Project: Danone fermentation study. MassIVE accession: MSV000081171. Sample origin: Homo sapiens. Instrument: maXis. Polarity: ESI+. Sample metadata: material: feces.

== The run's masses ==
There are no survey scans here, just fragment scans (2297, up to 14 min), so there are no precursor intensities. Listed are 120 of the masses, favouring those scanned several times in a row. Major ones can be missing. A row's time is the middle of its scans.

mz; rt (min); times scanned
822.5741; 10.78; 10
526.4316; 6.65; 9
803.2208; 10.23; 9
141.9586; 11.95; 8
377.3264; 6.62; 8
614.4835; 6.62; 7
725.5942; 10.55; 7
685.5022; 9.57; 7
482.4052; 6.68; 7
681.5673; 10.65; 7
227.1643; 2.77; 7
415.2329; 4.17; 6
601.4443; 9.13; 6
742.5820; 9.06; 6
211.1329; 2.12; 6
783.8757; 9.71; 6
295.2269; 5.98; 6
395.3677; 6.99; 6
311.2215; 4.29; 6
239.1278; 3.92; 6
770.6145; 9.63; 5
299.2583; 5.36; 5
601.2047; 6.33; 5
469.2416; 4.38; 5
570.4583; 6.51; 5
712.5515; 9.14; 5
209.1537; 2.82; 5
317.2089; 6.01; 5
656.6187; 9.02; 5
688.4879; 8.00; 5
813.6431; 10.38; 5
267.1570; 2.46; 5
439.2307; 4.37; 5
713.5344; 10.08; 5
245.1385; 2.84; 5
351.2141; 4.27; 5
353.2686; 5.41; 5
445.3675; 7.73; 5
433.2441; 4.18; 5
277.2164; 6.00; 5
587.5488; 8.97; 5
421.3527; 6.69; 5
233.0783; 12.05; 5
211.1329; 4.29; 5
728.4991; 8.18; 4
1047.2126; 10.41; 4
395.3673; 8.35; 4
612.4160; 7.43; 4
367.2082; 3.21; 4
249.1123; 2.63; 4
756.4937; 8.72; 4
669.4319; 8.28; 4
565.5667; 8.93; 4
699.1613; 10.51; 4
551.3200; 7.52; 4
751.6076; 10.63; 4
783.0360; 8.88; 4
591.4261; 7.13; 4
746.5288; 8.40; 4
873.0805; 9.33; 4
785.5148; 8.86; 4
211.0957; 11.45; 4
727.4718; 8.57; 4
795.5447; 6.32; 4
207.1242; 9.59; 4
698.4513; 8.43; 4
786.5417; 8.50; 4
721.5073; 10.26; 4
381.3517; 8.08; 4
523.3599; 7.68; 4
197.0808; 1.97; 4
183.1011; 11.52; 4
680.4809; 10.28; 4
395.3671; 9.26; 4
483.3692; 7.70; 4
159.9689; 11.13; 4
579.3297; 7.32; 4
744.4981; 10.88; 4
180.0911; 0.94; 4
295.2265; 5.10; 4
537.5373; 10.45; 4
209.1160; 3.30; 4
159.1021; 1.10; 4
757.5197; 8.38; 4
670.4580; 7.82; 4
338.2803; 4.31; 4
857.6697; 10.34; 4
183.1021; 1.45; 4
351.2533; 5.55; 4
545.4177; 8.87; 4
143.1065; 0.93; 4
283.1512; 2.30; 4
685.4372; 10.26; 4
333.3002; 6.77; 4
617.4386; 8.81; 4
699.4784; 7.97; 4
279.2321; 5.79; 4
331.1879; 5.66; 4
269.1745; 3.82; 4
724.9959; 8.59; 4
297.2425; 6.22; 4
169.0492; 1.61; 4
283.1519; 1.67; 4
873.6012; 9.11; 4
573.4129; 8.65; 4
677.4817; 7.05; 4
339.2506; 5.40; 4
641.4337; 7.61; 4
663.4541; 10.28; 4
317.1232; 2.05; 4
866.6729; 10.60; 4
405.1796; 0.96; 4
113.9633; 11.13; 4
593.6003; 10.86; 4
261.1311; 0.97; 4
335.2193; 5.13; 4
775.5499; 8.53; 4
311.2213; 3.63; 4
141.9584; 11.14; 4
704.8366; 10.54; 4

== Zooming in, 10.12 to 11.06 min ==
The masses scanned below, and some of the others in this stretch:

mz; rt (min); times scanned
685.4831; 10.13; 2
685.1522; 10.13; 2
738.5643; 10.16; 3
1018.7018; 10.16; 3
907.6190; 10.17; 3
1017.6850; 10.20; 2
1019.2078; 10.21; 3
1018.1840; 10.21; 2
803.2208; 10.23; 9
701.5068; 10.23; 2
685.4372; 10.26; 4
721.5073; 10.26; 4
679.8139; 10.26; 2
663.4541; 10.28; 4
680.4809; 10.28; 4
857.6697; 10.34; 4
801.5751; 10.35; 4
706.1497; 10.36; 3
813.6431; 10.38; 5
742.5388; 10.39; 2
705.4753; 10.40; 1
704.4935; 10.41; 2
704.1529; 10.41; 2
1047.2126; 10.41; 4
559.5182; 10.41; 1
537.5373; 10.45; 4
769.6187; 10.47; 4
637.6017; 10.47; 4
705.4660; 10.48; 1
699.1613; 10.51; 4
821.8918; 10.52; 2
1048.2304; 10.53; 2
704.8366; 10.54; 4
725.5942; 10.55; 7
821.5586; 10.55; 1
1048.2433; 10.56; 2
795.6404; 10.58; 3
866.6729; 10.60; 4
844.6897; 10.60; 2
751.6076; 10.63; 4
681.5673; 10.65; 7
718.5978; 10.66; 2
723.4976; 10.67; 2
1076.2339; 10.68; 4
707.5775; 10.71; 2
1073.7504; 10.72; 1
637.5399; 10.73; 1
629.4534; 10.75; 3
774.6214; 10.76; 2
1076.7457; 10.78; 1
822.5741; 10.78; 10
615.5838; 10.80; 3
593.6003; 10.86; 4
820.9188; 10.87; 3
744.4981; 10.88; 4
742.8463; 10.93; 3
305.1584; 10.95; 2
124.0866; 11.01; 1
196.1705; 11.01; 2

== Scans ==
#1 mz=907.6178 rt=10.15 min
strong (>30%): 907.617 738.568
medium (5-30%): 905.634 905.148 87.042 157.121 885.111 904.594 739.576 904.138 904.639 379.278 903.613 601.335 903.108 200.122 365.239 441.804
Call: Best ion formula, uncertain: C50H88N2O10P+.

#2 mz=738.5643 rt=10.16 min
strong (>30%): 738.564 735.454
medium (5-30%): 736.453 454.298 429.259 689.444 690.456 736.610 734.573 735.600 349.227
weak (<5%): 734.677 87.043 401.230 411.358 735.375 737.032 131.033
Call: Composition C44H77NNaO6+; not identified further. This ion alone may not settle the call.

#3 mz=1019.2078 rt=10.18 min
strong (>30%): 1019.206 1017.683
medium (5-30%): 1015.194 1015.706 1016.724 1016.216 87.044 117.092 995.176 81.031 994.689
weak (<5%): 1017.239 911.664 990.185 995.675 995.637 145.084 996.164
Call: Small ions: 117.092 C6H13O2+, 87.044 C4H7O2+. No formula scored well. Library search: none.

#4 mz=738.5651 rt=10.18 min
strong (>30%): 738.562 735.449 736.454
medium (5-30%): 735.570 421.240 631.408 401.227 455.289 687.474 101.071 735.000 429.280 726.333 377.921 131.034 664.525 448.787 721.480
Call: Composition C44H77NNaO6+; not identified further. This ion alone may not settle the call.

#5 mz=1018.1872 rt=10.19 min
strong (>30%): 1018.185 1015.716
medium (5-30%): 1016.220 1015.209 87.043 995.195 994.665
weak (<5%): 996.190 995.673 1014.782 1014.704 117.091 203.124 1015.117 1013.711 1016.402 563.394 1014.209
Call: Small ions: 117.091 C6H13O2+, 87.043 C4H7O2+. No formula scored well. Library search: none.

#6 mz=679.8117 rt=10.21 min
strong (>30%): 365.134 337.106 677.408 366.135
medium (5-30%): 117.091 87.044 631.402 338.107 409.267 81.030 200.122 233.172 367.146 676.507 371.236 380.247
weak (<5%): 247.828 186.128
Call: Small ions: 117.091 C6H13O2+, 87.044 C4H7O2+. No formula scored well. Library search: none.

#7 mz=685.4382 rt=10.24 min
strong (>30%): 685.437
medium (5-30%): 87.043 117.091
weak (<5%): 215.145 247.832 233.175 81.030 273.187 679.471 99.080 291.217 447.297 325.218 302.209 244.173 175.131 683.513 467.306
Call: Best ion formula, uncertain: C42H63NaO4P+. This ion alone may not settle the call.

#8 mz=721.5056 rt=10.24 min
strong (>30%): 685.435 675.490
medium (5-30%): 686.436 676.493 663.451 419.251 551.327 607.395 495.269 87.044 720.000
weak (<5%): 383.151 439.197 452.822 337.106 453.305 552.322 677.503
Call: Best ion formula, uncertain: C44H70N2O4P+. This ion alone may not settle the call. Much of the strong signal is not assigned to this ion.

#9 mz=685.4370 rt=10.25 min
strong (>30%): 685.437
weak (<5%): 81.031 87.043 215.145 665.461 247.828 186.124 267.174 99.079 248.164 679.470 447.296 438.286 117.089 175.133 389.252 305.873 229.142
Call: Best ion formula, uncertain: C42H63NaO4P+. This ion alone may not settle the call.

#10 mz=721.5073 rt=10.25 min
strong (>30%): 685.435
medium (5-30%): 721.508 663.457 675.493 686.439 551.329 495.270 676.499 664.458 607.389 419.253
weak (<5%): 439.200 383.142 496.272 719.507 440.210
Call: Best ion formula, uncertain: C44H70N2O4P+. This ion alone may not settle the call. Much of the strong signal is not assigned to this ion.

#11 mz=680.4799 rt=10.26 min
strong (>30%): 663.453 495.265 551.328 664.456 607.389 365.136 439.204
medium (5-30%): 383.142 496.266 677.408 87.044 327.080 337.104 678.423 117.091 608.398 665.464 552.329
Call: Likely Tris(2,4-di-tert-butylphenyl)phosphate, CC(C)(C)c1ccc(OP(=O)(Oc2ccc(C(C)(C)C)cc2C(C)(C)C)Oc2ccc(C(C)(C)C)cc2C(C)(C)C)c(C(C)(C)C)c1 (C42H63O4P, [M+NH4]+). Estimated probability 0.75. Class: Organic phosphoric acids and derivatives.
Fragment ions: m/z 383.142 C22H24O4P+ | m/z 439.204 C26H32O4P+ | m/z 495.265 C30H40O4P+ | m/z 551.328 C34H48O4P+ | m/z 607.389 C38H56O4P+ loss of C4H11N | m/z 663.453 C42H64O4P+ loss of NH3
Structure candidates for C42H63O4P [M+NH4]+, most likely first: Tris(2,4-di-tert-butylphenyl)phosphate, CC(C)(C)c1ccc(OP(=O)(Oc2ccc(C(C)(C)C)cc2C(C)(C)C)Oc2ccc(C(C)(C)C)cc2C(C)(C)C)c(C(C)(C)C)c1 0.75 | not listed 0.25

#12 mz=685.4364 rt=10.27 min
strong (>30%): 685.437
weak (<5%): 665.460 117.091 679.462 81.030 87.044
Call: Appears at about the same time as scan 11, and together they fit one molecule, C42H63O4P, as [M+NH4]+ there and [M+Na]+ here. The ion is then C42H63NaO4P+.

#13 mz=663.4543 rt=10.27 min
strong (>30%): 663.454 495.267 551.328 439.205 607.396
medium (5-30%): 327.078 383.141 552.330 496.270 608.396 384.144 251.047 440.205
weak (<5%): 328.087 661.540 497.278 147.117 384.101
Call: Comes out with scan 11, and together they fit one molecule, C42H63O4P, as [M+NH4]+ there and [M+H]+ here. Putatively Tris(2,4-di-tert-butylphenyl)phosphate (C42H63O4P, [M+H]+): CC(C)(C)c1ccc(OP(=O)(Oc2ccc(C(C)(C)C)cc2C(C)(C)C)Oc2ccc(C(C)(C)C)cc2C(C)(C)C)c(C(C)(C)C)c1. Class: Organic acids and derivatives > Organic phosphoric acids and derivatives.
Fragment ions: m/z 327.078 C18H16O4P+ | m/z 383.141 C22H24O4P+ | m/z 439.205 C26H32O4P+ | m/z 495.267 C30H40O4P+ | m/z 551.328 C34H48O4P+ | m/z 608.396 C38H57O4P+• | m/z 663.454 C42H64O4P+ precursor

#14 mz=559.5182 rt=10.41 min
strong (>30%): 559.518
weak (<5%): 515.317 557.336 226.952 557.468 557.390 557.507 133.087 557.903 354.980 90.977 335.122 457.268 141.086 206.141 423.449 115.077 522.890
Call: Best ion formula, uncertain: C34H68N2NaO2+. This ion alone may not settle the call.

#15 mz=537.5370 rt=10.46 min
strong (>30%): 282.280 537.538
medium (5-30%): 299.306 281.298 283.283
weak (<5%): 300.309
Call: Tentatively N-[2-(hexadecanoylamino)ethyl]hexadecanamide, CCCCCCCCCCCCCCCC(=O)NCCNC(=O)CCCCCCCCCCCCCCC or a related isomer (C34H68N2O2, [M+H]+). Estimated probability 0.68. Class: Fatty Acyls.
Fragment ions: m/z 282.280 C18H36NO+ | m/z 299.306 C18H39N2O+ | m/z 537.538 C34H69N2O2+ precursor

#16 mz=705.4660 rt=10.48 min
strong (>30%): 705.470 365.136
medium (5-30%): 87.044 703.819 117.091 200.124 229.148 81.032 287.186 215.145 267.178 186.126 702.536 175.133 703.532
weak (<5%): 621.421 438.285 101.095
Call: Small ions: 117.091 C6H13O2+, 87.044 C4H7O2+. No formula scored well. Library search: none.

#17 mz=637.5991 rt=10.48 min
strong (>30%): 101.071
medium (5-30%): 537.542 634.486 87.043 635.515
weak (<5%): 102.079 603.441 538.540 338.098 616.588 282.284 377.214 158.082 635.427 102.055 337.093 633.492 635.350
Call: Likely inorganic or metal-containing ion. This scan alone may not settle the call. Estimated probability 0.78.

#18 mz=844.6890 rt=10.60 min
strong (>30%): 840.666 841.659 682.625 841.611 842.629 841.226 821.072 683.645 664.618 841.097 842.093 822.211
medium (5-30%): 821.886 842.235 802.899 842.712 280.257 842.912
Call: Best ion formula, uncertain: C48H94NO10+.

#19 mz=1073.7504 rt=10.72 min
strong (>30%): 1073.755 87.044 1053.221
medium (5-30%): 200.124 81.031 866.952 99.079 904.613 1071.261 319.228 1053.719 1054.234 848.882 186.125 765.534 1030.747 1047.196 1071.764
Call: Neutral losses: HNCO to 1030.747. Small ions: 87.044 C4H7O2+. No formula scored well. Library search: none.

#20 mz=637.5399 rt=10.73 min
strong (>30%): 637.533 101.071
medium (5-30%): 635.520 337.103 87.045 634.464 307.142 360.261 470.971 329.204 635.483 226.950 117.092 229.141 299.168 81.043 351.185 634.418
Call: Likely inorganic or metal-containing ion. This scan alone may not settle the call. Estimated probability 0.78.

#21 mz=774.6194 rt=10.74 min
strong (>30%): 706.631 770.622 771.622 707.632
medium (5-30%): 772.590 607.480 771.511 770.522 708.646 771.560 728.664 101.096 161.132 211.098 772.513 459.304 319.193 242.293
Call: Small ions: 161.132 C12H17+, 101.096 C6H13O+. No formula scored well. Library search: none.

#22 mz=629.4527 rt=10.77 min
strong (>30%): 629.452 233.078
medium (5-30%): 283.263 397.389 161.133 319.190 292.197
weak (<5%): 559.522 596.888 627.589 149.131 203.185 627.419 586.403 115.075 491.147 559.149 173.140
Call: Best ion formula, uncertain: C37H61N2O6+. This scan alone may not settle the call.

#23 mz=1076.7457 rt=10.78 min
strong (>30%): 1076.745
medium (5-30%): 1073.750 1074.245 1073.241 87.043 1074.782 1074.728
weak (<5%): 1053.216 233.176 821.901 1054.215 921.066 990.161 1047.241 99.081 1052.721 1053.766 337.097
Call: Small ions: 99.081 C6H11O+, 87.043 C4H7O2+. No formula scored well. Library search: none.

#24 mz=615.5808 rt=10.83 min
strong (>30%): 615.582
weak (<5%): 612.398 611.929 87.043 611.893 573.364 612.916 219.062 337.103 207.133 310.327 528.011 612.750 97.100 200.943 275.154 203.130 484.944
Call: Best ion formula, uncertain: C38H76N2NaO2+. This ion alone may not settle the call.

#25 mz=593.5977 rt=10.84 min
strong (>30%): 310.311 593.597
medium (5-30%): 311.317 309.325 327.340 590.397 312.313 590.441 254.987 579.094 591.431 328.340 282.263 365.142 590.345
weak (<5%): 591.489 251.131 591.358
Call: Tentatively CCCCCCCCCCCCCCCCCC(=O)NCCNC(=O)CCCCCCCCCCCCCCCCC or a related isomer (C38H76N2O2, [M+H]+). This scan alone may not settle the call. Estimated probability 0.64.
Fragment ions: m/z 309.325 C20H41N2+ | m/z 310.311 C20H40NO+ | m/z 593.597 C38H77N2O2+ precursor

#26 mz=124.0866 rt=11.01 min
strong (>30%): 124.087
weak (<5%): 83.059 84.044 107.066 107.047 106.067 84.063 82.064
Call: Composition C6H10N3+; not identified further. This scan alone may not settle the call.

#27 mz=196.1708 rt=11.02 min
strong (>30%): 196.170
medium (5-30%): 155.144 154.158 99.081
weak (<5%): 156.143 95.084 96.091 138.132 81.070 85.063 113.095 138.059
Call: Best ion formula, uncertain: C12H22NO+. Estimated probability 0.88.
Fragment ions: m/z 81.070 C6H9+ | m/z 99.081 C6H11O+ loss of C6H11N | m/z 113.095 C7H13O+ loss of C5H9N | m/z 154.158 C10H20N+ loss of C2H2O | m/z 155.144 C10H19O+ loss of C2H3N | m/z 196.170 C12H22NO+ precursor

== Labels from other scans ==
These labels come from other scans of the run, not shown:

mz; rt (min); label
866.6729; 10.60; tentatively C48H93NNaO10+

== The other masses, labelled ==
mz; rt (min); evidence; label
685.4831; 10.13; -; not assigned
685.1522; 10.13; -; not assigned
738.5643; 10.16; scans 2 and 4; probably C44H77NNaO6+
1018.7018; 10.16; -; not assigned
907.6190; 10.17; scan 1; tentatively C50H88N2O10P+
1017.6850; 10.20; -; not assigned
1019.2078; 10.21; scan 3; not assigned
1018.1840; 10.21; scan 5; not assigned
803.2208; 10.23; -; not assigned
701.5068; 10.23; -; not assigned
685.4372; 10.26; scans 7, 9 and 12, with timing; probably [M+Na]+ of the molecule that gives 663.4541 (putatively Tris(2,4-di-tert-butylphenyl)phosphate), usually a lab contaminant
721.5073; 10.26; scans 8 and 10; tentatively C44H70N2O4P+ (the spectrum may be mixed)
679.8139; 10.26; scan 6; not assigned
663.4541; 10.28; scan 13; putatively Tris(2,4-di-tert-butylphenyl)phosphate, C42H63O4P [M+H]+, usually a lab contaminant
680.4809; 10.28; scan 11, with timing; probably [M+NH4]+ of the molecule that gives 663.4541 (putatively Tris(2,4-di-tert-butylphenyl)phosphate), usually a lab contaminant
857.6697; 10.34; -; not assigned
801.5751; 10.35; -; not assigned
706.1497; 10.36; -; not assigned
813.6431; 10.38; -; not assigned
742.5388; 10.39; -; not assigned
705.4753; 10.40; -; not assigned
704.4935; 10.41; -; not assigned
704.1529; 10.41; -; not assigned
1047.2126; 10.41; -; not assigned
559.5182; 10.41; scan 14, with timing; probably [M+Na]+ of the molecule that gives 537.5373 (tentatively N-[2-(hexadecanoylamino)ethyl]hexadecanamide or an isomer), usually a lab contaminant
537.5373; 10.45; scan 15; tentatively N-[2-(hexadecanoylamino)ethyl]hexadecanamide or an isomer, C34H68N2O2 [M+H]+, usually a lab contaminant
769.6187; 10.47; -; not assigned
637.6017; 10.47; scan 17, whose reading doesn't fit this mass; not assigned
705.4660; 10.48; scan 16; not assigned
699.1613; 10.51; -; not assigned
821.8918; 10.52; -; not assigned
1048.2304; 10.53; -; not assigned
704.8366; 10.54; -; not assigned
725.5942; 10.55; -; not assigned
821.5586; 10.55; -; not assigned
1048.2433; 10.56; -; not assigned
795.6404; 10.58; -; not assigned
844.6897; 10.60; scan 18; tentatively C48H94NO10+
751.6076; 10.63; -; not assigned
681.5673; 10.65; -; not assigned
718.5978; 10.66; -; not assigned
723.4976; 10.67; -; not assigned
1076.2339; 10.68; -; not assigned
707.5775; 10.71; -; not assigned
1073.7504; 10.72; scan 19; not assigned
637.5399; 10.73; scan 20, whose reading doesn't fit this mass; not assigned
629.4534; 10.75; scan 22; tentatively C37H61N2O6+
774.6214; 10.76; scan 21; not assigned
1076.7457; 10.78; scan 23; not assigned
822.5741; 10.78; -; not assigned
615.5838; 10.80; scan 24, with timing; probably [M+Na]+ of the molecule that gives 593.6003 (C38H76N2O2), usually a lab contaminant
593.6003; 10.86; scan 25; tentatively CCCCCCCCCCCCCCCCCC(=O)NCCNC(=O)CCCCCCCCCCCCCCCCC or an isomer, C38H76N2O2 [M+H]+, usually a lab contaminant
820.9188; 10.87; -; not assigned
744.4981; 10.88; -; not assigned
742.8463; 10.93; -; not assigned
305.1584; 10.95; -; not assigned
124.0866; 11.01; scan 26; probably C6H10N3+
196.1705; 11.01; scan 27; tentatively C12H22NO+

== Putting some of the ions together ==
- At 10.28 min, 3 masses probably come from one molecule, putatively Tris(2,4-di-tert-butylphenyl)phosphate (C42H63O4P), usually a lab contaminant: 663.4541 [M+H]+, 685.4372 [M+Na]+ and 680.4809 [M+NH4]+.
- At 10.45 min, 2 masses probably come from one molecule, tentatively N-[2-(hexadecanoylamino)ethyl]hexadecanamide or an isomer (C34H68N2O2), usually a lab contaminant: 537.5373 [M+H]+ and 559.5182 [M+Na]+.
- At 10.86 min, 2 masses probably come from one molecule, tentatively CCCCCCCCCCCCCCCCCC(=O)NCCNC(=O)CCCCCCCCCCCCCCCCC or an isomer (C38H76N2O2), usually a lab contaminant: 593.6003 [M+H]+ and 615.5838 [M+Na]+.